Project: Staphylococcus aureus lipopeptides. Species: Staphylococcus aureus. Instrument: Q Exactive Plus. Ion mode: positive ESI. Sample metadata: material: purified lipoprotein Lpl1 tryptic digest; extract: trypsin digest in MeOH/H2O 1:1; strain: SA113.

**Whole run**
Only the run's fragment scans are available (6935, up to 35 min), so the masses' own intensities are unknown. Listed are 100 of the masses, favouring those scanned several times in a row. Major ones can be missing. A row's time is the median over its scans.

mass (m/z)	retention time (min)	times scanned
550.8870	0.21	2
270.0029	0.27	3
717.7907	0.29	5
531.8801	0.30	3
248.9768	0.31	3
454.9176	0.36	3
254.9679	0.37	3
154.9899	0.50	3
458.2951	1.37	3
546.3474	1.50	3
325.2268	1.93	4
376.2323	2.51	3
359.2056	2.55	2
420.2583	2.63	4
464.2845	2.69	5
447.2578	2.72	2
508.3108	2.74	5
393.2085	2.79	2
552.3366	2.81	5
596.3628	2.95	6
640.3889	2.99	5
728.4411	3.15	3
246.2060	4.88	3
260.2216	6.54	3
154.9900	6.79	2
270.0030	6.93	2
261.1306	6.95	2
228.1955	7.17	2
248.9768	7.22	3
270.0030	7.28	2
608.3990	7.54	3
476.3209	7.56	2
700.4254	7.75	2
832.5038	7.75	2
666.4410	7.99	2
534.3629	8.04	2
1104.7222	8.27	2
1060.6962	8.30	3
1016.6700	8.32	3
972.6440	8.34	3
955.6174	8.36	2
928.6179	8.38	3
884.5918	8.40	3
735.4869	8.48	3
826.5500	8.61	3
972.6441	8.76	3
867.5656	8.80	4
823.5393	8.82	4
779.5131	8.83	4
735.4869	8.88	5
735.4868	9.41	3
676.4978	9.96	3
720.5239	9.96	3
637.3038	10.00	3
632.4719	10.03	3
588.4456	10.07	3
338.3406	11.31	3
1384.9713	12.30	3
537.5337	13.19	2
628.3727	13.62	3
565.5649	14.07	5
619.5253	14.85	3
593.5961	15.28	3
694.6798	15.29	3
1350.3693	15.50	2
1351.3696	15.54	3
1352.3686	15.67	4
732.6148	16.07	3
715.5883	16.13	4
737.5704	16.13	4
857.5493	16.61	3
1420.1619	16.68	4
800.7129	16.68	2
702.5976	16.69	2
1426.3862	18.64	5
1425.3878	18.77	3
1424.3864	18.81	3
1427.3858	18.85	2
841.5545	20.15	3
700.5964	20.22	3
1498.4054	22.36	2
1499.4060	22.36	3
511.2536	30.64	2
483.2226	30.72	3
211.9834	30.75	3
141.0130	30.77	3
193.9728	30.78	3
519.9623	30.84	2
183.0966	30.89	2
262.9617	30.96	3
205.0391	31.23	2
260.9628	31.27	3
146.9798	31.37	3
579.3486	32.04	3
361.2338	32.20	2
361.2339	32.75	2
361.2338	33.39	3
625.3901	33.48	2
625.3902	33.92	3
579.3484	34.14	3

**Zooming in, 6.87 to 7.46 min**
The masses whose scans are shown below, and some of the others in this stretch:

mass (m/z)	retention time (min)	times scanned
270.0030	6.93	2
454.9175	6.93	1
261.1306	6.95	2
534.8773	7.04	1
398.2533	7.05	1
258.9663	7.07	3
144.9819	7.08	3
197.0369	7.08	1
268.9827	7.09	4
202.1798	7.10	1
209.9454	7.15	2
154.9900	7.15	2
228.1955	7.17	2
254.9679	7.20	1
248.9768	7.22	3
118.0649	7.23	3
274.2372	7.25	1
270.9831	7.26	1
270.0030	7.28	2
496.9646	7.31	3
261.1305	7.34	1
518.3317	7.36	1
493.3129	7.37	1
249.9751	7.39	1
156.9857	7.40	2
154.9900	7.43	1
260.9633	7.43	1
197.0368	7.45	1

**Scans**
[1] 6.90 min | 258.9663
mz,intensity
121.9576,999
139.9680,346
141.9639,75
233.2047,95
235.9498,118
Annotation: Likely inorganic or metal-containing ion. Estimated probability 0.80.

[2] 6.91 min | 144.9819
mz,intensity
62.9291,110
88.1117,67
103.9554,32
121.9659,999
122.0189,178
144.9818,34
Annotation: Likely inorganic or metal-containing ion. Estimated probability 0.80.

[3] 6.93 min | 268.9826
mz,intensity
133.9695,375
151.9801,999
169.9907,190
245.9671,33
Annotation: Likely inorganic or metal-containing ion. Estimated probability 0.80.

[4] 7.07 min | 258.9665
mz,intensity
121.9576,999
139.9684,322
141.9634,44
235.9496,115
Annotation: Likely inorganic or metal-containing ion. Estimated probability 0.80.

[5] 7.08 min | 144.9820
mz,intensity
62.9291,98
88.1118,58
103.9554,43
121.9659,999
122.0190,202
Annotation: Likely inorganic or metal-containing ion. Estimated probability 0.80.

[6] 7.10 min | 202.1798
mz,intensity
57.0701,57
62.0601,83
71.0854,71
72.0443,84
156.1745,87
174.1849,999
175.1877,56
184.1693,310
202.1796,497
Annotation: C11H24NO2+; most likely C11H23NO2 as [M+H]+. No structure assigned. Estimated probability 0.99. Likely class: Carboxylic acids and derivatives.
Assigned peaks: m/z 57.0701 C4H9+; m/z 62.0601 C2H8NO+; m/z 71.0854 C5H11+; m/z 72.0443 C3H6NO+; m/z 156.1745 C10H22N+ (CH2O2 lost); m/z 174.1849 C10H24NO+ (CO lost); m/z 184.1693 C11H22NO+ (H2O lost); m/z 202.1796 C11H24NO2+ (precursor)
Ranked candidates for C11H23NO2 [M+H]+: CCCCCCCCN(C=O)CCO (in silico) 19%; not listed 81%

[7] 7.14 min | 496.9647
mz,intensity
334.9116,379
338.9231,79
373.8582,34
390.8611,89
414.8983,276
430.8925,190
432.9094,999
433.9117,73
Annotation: Likely inorganic or metal-containing ion. Estimated probability 0.80.

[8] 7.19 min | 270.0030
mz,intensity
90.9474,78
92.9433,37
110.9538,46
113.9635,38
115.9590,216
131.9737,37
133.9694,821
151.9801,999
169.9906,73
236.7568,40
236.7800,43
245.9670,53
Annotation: Likely inorganic or metal-containing ion. Estimated probability 0.80.

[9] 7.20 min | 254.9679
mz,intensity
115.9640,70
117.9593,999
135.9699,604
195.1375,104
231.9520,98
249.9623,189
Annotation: Likely inorganic or metal-containing ion. Estimated probability 0.80.

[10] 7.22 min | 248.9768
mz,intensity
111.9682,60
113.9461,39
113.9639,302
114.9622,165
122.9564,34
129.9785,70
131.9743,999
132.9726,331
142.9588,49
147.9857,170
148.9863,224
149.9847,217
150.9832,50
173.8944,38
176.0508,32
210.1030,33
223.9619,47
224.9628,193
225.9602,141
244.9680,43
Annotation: Likely inorganic or metal-containing ion. Estimated probability 0.80.

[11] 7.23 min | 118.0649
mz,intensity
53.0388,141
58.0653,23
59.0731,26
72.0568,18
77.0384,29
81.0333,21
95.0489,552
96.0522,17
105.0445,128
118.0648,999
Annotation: Tentative composition C8H8N+.

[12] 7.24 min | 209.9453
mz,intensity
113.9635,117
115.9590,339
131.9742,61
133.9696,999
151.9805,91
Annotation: Likely inorganic or metal-containing ion. Estimated probability 0.80.

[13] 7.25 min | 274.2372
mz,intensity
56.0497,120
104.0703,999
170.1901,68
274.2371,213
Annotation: Tentative composition C15H32NO3+. Estimated probability 0.80.
Assigned peaks: m/z 56.0497 C3H6N+; m/z 104.0703 C4H10NO2+; m/z 170.1901 C11H24N+; m/z 274.2371 C15H32NO3+ (precursor)

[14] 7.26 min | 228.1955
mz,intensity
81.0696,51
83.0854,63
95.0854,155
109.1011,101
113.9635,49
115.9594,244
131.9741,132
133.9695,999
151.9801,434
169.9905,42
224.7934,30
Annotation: Tentative composition C13H26NO2+. This spectrum alone may not be enough to confirm it. Much of the strong signal is not assigned to this ion.

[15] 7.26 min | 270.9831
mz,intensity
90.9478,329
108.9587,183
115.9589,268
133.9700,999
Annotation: Likely inorganic or metal-containing ion. Estimated probability 0.65.

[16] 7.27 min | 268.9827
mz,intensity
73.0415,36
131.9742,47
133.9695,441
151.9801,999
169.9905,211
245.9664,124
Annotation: Likely inorganic or metal-containing ion. Estimated probability 0.80.

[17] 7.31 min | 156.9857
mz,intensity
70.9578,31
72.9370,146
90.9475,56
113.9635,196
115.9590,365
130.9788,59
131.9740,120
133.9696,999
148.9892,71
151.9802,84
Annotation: Likely inorganic or metal-containing ion. Estimated probability 0.80.

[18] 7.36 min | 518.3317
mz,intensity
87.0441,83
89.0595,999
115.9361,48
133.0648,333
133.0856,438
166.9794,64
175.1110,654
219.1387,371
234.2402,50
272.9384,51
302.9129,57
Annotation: Small ions: 133.0856 C6H13O3+, 89.0595 C4H9O2+, 87.0441 C4H7O2+. Often a marker: 133.0856 (polyethylene glycol unit), 89.0595 (polyethylene glycol unit); isomers are possible. No formula scored well. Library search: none.

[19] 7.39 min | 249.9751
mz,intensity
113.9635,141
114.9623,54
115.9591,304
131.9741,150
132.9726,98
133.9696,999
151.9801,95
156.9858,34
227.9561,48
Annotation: Likely inorganic or metal-containing ion. Estimated probability 0.80.

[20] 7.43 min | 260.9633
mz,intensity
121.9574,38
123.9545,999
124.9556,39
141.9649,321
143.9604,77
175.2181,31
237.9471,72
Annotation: Likely inorganic or metal-containing ion. Estimated probability 0.80.

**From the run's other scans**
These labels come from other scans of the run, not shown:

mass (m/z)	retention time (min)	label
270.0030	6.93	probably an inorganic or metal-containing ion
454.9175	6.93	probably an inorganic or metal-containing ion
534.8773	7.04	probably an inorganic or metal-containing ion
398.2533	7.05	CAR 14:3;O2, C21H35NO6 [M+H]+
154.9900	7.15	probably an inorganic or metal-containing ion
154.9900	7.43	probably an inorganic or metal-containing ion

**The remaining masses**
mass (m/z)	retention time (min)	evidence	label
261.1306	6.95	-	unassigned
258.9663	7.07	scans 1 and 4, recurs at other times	probably an inorganic or metal-containing ion (perhaps background, or a peak's tail)
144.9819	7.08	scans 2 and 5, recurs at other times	probably an inorganic or metal-containing ion (perhaps background, or a peak's tail)
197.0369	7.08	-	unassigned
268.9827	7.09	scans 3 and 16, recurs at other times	probably an inorganic or metal-containing ion (perhaps background, or a peak's tail)
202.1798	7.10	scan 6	probably C11H23NO2 [M+H]+
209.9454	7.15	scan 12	probably an inorganic or metal-containing ion
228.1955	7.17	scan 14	tentatively C13H26NO2+ (the spectrum may be mixed)
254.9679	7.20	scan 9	probably an inorganic or metal-containing ion
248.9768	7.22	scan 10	probably an inorganic or metal-containing ion
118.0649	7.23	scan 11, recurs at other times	tentatively C8H8N+ (perhaps background, or a peak's tail)
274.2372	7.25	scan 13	tentatively C15H32NO3+
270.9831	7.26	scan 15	probably an inorganic or metal-containing ion
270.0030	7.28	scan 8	probably an inorganic or metal-containing ion
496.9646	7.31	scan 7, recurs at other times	probably an inorganic or metal-containing ion (perhaps background, or a peak's tail)
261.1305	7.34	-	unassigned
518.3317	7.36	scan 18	unassigned
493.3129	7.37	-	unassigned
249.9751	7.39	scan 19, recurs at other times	probably an inorganic or metal-containing ion (perhaps background, or a peak's tail)
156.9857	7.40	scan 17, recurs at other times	probably an inorganic or metal-containing ion (perhaps background, or a peak's tail)
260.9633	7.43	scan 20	probably an inorganic or metal-containing ion
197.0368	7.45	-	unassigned